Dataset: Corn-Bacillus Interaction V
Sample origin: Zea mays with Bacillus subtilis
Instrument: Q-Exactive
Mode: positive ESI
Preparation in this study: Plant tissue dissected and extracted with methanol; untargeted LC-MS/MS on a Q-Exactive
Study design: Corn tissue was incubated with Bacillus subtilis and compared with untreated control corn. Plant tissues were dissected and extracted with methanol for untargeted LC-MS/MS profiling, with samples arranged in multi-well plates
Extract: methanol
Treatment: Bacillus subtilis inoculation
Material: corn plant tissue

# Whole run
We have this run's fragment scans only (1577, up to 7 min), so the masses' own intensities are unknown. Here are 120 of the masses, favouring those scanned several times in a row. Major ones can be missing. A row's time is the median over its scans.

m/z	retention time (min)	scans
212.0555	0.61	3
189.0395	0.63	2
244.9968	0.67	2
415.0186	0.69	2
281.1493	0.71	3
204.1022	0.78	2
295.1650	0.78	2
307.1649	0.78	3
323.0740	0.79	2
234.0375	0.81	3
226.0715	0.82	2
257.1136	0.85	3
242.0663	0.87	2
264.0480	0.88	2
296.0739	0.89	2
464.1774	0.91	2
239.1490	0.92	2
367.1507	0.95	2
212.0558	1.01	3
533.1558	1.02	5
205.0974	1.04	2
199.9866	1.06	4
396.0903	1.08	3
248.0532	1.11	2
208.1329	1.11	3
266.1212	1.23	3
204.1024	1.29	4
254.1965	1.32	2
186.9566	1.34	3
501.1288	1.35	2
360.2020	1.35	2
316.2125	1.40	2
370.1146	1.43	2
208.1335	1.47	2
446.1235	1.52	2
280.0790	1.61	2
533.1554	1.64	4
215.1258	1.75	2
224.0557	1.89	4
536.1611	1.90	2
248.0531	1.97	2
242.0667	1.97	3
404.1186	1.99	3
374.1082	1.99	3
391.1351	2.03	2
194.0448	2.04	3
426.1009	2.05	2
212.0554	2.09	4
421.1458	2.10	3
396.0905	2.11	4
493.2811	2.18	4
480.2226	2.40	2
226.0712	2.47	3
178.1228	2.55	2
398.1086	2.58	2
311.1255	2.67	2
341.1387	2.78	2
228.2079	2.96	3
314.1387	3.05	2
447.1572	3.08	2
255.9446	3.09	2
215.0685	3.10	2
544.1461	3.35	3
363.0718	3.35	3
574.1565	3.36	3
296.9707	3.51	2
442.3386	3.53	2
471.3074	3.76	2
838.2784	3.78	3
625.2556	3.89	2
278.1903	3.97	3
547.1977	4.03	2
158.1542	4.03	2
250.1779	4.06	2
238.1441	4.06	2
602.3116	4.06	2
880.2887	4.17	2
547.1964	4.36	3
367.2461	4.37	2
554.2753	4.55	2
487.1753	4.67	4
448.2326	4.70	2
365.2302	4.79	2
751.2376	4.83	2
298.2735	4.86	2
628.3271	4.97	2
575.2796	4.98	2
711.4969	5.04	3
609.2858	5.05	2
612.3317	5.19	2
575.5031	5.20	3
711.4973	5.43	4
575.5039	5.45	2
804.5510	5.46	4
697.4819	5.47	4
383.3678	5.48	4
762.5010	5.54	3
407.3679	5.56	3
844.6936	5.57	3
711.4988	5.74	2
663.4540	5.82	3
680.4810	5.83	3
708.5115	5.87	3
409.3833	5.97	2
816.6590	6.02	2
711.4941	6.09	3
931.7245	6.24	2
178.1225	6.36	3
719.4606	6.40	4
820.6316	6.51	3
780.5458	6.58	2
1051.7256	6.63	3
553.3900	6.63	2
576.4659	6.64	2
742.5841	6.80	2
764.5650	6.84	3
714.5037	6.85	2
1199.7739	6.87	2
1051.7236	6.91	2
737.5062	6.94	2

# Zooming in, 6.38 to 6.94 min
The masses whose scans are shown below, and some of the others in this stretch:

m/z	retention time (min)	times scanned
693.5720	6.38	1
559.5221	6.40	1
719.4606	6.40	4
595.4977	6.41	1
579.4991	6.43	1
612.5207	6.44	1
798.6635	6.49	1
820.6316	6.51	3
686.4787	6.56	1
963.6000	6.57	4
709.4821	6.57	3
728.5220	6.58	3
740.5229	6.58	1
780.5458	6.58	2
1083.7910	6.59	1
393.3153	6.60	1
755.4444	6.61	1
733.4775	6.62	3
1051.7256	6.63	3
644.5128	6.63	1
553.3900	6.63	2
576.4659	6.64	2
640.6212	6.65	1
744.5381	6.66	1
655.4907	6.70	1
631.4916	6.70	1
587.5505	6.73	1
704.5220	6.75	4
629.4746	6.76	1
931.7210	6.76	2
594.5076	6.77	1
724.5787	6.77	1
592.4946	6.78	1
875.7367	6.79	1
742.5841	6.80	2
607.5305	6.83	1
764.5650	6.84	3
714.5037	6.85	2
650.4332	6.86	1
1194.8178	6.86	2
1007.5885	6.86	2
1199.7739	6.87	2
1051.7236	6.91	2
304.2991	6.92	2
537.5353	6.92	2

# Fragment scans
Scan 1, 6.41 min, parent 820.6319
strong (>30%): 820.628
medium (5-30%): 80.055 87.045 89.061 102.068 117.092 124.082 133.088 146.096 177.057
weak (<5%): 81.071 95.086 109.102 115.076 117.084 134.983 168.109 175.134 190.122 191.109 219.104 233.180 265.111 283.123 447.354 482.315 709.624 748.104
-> Tentative composition C46H87NNaO9+. Another ion of the same compound would help confirm this. Confidence 0.81.
Peak assignments:
  820.628 = C46H87NNaO9+ (precursor)
  219.104 = C16H13N+•
  190.122 = C12H16NO+
  177.057 = C13H7N+•
  146.096 = C10H12N+
  115.076 = C6H11O2+
  109.102 = C8H13+
  95.086 = C7H11+
  87.045 = C4H7O2+
  81.071 = C6H9+

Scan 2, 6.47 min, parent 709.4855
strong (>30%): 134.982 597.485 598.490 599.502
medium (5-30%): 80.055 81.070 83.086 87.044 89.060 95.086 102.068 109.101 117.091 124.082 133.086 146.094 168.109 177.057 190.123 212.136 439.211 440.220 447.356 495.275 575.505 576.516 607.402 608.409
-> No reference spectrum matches. No formula scored well. Small ions: 133.086 C6H13O3+, 117.091 C6H13O2+, 109.101 C8H13+, 95.086 C7H11+, 89.060 C4H9O2+, 87.044 C4H7O2+, 81.070 C6H9+.

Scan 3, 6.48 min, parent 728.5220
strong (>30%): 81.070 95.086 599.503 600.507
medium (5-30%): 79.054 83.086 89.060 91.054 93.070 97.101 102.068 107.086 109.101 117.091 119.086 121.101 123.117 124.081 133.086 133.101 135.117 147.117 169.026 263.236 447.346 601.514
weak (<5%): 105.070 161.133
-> [M+NH4]+ of C40H71O8P; probably CCCCCC=CCC=CCCCCCCCC(=O)OCC(COP(=O)(O)OC)OC(=O)CCCCCCCC=CCC=CCCCCC or a near isomer. Confidence 0.71.
Peak assignments:
  599.503 = C39H67O4+
  447.346 = C28H47O4+
  263.236 = C18H31O+
  169.026 = C4H10O5P+
  161.133 = C12H17+
  147.117 = C11H15+
  135.117 = C10H15+
  133.101 = C10H13+
  123.117 = C9H15+
  121.101 = C9H13+
  119.086 = C9H11+
  117.091 = C6H13O2+
  109.101 = C8H13+
  107.086 = C8H11+
  105.070 = C8H9+
  97.101 = C7H13+
  95.086 = C7H11+
  93.070 = C7H9+
  91.054 = C7H7+
  83.086 = C6H11+
  81.070 = C6H9+
  79.054 = C6H7+

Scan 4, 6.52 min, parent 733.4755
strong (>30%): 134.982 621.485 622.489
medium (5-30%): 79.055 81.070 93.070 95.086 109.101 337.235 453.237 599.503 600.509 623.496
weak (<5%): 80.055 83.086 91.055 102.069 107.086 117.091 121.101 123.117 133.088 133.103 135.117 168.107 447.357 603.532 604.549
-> Tentatively CCCCCC=CCC=CCCCCCCCC(=O)OCC(COP(=O)(O)OC)OC(=O)CCCCCCCC=CCC=CCCCCC or a related isomer (C40H71O8P, [M+Na]+). This scan alone may not settle the call. Confidence 0.55.
Peak assignments:
  453.237 = C22H39NaO6P+
  337.235 = C18H34NaO4+
  134.982 = CH5NaO4P+
  123.117 = C9H15+
  121.101 = C9H13+
  117.091 = C6H13O2+
  109.101 = C8H13+
  95.086 = C7H11+
  93.070 = C7H9+
  81.070 = C6H9+
  79.055 = C6H7+

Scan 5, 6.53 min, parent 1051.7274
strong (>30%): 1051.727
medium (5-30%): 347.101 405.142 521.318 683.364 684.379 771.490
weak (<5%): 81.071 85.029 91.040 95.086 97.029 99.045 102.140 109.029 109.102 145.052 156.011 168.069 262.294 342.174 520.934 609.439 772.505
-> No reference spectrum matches. No formula scored well. Small ions: 109.029 C6H5O2+, 99.045 C5H7O2+, 95.086 C7H11+, 85.029 C4H5O2+.

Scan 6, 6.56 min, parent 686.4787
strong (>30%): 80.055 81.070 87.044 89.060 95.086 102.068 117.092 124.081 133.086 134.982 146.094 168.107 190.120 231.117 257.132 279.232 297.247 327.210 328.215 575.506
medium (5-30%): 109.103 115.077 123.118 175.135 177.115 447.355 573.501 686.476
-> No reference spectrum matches. No formula scored well. Small ions: 133.086 C6H13O3+, 95.086 C7H11+, 89.060 C4H9O2+, 87.044 C4H7O2+, 81.070 C6H9+.

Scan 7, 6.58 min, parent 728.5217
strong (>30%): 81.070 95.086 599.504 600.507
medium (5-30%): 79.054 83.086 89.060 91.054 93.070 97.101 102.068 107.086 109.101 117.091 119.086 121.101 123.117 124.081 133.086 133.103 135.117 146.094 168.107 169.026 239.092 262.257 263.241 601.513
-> Tentative composition C40H75NO8P+. Confidence 0.79.
Peak assignments:
  599.504 = C39H67O4+
  239.092 = C12H15O5+
  169.026 = C4H10O5P+
  135.117 = C10H15+
  123.117 = C9H15+
  121.101 = C9H13+
  119.086 = C9H11+
  117.091 = C6H13O2+
  109.101 = C8H13+
  107.086 = C8H11+
  97.101 = C7H13+
  95.086 = C7H11+
  93.070 = C7H9+
  91.054 = C7H7+
  83.086 = C6H11+
  81.070 = C6H9+
  79.054 = C6H7+

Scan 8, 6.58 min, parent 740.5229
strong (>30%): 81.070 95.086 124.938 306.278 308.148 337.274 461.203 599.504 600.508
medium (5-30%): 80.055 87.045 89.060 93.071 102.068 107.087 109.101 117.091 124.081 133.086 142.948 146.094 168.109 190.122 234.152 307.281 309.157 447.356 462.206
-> phosphatidylethanolamine; PE 36:4; C41H74NO8P; [M+H]+.
Peak assignments:
  599.504 = C39H67O4+
  337.274 = C21H37O3+
  309.157 = C16H23NO5+•
  308.148 = C16H22NO5+
  306.278 = C20H36NO+
  190.122 = C12H16NO+
  117.091 = C6H13O2+
  109.101 = C8H13+
  95.086 = C7H11+
  87.045 = C4H7O2+
  81.070 = C6H9+

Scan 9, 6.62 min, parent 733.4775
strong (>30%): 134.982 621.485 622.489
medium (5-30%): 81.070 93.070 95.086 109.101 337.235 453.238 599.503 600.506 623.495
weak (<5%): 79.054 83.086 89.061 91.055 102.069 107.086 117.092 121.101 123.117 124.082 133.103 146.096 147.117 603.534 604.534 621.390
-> Tentatively CCCCCC=CCC=CCCCCCCCC(=O)OCC(COP(=O)(O)OC)OC(=O)CCCCCCCC=CCC=CCCCCC or a related isomer (C40H71O8P, [M+Na]+). This scan alone may not settle the call. Confidence 0.58.
Peak assignments:
  337.235 = C18H34NaO4+
  134.982 = CH5NaO4P+
  121.101 = C9H13+
  109.101 = C8H13+
  107.086 = C8H11+
  95.086 = C7H11+
  93.070 = C7H9+
  83.086 = C6H11+
  81.070 = C6H9+
  79.054 = C6H7+

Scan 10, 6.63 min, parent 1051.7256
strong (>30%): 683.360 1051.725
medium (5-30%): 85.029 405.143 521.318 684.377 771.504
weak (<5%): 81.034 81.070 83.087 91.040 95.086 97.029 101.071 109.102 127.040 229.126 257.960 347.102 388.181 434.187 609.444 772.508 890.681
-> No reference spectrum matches. No formula scored well. Small ions: 101.071 C4H9N2O+, 97.029 C5H5O2+, 95.086 C7H11+, 85.029 C4H5O2+, 81.070 C6H9+.

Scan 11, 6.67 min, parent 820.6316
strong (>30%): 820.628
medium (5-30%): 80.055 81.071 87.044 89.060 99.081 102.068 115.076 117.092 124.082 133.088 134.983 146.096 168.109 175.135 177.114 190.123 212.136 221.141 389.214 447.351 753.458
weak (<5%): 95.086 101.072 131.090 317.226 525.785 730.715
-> Tentative composition C46H87NNaO9+. Another ion of the same compound would help confirm this. Confidence 0.78.
Peak assignments:
  820.628 = C46H87NNaO9+ (precursor)
  447.351 = C31H45NO+•
  389.214 = C17H34NaO8+
  317.226 = C24H29+
  190.123 = C12H16NO+
  146.096 = C10H12N+
  99.081 = C6H11O+
  95.086 = C7H11+
  87.044 = C4H7O2+
  81.071 = C6H9+

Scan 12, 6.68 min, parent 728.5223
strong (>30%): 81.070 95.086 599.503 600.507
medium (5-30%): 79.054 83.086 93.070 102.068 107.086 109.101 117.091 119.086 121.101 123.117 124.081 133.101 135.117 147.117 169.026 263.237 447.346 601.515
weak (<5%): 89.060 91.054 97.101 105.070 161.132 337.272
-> [M+NH4]+ of C40H71O8P; probably CCCCCC=CCC=CCCCCCCCC(=O)OCC(COP(=O)(O)OC)OC(=O)CCCCCCCC=CCC=CCCCCC or a near isomer. Confidence 0.71.
Peak assignments:
  599.503 = C39H67O4+
  447.346 = C28H47O4+
  337.272 = C21H37O3+
  263.237 = C18H31O+
  169.026 = C4H10O5P+
  161.132 = C12H17+
  147.117 = C11H15+
  135.117 = C10H15+
  133.101 = C10H13+
  123.117 = C9H15+
  121.101 = C9H13+
  119.086 = C9H11+
  117.091 = C6H13O2+
  109.101 = C8H13+
  107.086 = C8H11+
  105.070 = C8H9+
  97.101 = C7H13+
  95.086 = C7H11+
  93.070 = C7H9+
  91.054 = C7H7+
  83.086 = C6H11+
  81.070 = C6H9+
  79.054 = C6H7+

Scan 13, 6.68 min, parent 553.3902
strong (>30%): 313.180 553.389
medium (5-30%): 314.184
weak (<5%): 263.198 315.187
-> Likely formula C30H58O5S ([M+Na]+, ion C30H58NaO5S+). Confidence 0.71.
Peak assignments:
  553.389 = C30H58NaO5S+ (precursor)
  313.180 = C15H30NaO3S+
  263.198 = C15H28NaO2+
Chance of each structure for C30H58O5S [M+Na]+:
  Didodecyl 3,3'-sulphinylbispropionate, CCCCCCCCCCCCOC(=O)CC[S+]([O-])CCC(=O)OCCCCCCCCCCCC: 0.37
  none of these: 0.63

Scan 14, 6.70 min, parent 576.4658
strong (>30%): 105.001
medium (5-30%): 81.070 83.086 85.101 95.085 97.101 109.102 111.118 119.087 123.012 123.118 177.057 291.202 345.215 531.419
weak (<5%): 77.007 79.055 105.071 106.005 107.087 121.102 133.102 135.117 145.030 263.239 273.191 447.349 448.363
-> Likely formula C32H62O5S ([M+NH4]+, ion C32H66NO5S+). Confidence 0.77. Class: Carboxylic acids and derivatives.
Peak assignments:
  123.118 = C9H15+
  111.118 = C8H15+
  105.001 = C3H5O2S+
  97.101 = C7H13+
  95.085 = C7H11+
  85.101 = C6H13+
  83.086 = C6H11+
  81.070 = C6H9+
  79.055 = C6H7+
Chance of each structure for C32H62O5S [M+NH4]+:
  CCCCCCCCCCCCCCOC(=O)CCS(=O)CCC(=O)OCCCCCCCCCCCC (in silico): 0.19
  none of these: 0.81

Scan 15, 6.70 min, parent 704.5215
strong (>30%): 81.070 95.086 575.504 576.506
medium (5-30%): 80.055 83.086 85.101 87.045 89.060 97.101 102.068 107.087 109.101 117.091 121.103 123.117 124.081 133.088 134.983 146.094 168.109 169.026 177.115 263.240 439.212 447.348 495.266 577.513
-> Likely formula C38H71O8P ([M+NH4]+, ion C38H75NO8P+). Confidence 0.92. Class: Glycerophospholipids.
Peak assignments:
  575.504 = C37H67O4+
  169.026 = C4H10O5P+
  134.983 = C3H4O4P+
  123.117 = C9H15+
  117.091 = C6H13O2+
  109.101 = C8H13+
  97.101 = C7H13+
  95.086 = C7H11+
  87.045 = C4H7O2+
  85.101 = C6H13+
  83.086 = C6H11+
  81.070 = C6H9+

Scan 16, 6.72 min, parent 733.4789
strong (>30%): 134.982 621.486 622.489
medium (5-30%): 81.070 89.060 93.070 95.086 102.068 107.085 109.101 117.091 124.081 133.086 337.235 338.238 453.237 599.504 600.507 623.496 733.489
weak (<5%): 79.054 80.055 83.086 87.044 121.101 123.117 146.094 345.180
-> Tentatively CCCCCC=CCC=CCCCCCCCC(=O)OCC(COP(=O)(O)OC)OC(=O)CCCCCCCC=CCC=CCCCCC or a related isomer (C40H71O8P, [M+Na]+). This scan alone may not settle the call. Confidence 0.58.
Peak assignments:
  453.237 = C22H39NaO6P+
  337.235 = C18H34NaO4+
  134.982 = CH5NaO4P+
  121.101 = C9H13+
  117.091 = C6H13O2+
  109.101 = C8H13+
  107.085 = C8H11+
  95.086 = C7H11+
  93.070 = C7H9+
  83.086 = C6H11+
  81.070 = C6H9+
  79.054 = C6H7+

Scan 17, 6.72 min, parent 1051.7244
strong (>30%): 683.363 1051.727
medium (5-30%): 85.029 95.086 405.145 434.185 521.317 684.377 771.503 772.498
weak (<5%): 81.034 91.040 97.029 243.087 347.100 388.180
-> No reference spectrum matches. No formula scored well. Small ions: 97.029 C5H5O2+, 95.086 C7H11+, 91.040 C3H7O3+, 85.029 C4H5O2+.

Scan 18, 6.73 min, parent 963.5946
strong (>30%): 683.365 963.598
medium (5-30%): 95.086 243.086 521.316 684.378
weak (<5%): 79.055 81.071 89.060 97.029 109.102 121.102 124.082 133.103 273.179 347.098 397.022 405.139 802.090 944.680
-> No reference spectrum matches. No formula scored well. Small ions: 97.029 C5H5O2+, 95.086 C7H11+, 89.060 C4H9O2+, 81.071 C6H9+.

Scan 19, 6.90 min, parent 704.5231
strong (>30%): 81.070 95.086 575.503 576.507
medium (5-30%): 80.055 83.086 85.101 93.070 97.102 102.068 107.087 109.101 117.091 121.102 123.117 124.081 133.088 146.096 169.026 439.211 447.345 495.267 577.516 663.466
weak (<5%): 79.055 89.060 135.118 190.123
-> Likely formula C38H71O8P ([M+NH4]+, ion C38H75NO8P+). Confidence 0.94. Class: Glycerophospholipids.
Peak assignments:
  575.503 = C37H67O4+
  190.123 = C12H16NO+
  169.026 = C4H10O5P+
  123.117 = C9H15+
  117.091 = C6H13O2+
  109.101 = C8H13+
  97.102 = C7H13+
  95.086 = C7H11+
  93.070 = C7H9+
  85.101 = C6H13+
  83.086 = C6H11+
  81.070 = C6H9+
  79.055 = C6H7+

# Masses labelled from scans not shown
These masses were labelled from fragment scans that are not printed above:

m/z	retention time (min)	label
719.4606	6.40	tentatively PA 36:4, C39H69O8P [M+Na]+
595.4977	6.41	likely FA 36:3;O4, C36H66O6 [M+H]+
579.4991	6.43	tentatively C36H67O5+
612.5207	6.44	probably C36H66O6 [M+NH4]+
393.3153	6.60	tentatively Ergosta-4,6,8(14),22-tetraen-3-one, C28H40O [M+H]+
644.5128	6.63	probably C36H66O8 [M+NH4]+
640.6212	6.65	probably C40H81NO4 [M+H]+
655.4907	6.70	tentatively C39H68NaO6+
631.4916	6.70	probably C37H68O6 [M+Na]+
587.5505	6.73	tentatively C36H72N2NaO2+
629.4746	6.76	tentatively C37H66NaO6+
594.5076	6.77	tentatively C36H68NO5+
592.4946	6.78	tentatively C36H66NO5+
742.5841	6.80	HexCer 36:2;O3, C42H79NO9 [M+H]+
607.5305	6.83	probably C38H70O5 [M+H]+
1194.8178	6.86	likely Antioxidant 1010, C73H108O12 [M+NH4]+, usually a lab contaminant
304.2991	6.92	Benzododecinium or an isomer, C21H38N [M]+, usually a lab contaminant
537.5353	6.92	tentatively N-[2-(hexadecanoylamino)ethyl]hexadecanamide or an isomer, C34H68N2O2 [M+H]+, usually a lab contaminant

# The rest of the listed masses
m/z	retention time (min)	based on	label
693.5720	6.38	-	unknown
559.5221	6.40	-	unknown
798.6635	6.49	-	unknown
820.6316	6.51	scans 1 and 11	tentatively C46H87NNaO9+
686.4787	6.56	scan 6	unknown
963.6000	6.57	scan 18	unknown
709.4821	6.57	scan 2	unknown
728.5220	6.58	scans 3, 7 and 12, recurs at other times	likely CCCCCC=CCC=CCCCCCCCC(=O)OCC(COP(=O)(O)OC)OC(=O)CCCCCCCC=CCC=CCCCCC or an isomer, C40H71O8P [M+NH4]+ (perhaps background, or a peak's tail)
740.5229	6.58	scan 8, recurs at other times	PE 36:4, C41H74NO8P [M+H]+ (perhaps background, or a peak's tail)
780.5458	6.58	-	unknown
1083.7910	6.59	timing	probably [2M+Na]+ of the molecule that gives 553.3900 (C30H58O5S)
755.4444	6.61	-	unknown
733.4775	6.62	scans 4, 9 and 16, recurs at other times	tentatively CCCCCC=CCC=CCCCCCCCC(=O)OCC(COP(=O)(O)OC)OC(=O)CCCCCCCC=CCC=CCCCCC or an isomer, C40H71O8P [M+Na]+ (perhaps background, or a peak's tail)
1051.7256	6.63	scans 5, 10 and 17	unknown
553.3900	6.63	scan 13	probably C30H58O5S [M+Na]+
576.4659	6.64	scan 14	probably C32H62O5S [M+NH4]+
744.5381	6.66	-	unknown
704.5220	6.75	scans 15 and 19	probably C38H71O8P [M+NH4]+
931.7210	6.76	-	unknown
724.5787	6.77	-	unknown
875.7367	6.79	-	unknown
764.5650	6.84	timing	probably [M+Na]+ of the molecule that gives 742.5841 (HexCer 36:2;O3)
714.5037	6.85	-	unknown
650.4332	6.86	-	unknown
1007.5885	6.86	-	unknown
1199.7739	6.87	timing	probably [M+Na]+ of the molecule that gives 1194.8178 (likely Antioxidant 1010), usually a lab contaminant
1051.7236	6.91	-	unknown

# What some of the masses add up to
- At 6.63 min, 2 masses probably come from one molecule, C30H58O5S: 553.3900 [M+Na]+ and 1083.7910 [2M+Na]+.
- At 6.80 min, 2 masses probably come from one molecule, HexCer 36:2;O3 (C42H79NO9): 742.5841 [M+H]+ and 764.5650 [M+Na]+.
- At 6.86 min, 2 masses probably come from one molecule, likely Antioxidant 1010 (C73H108O12), usually a lab contaminant: 1194.8178 [M+NH4]+ and 1199.7739 [M+Na]+.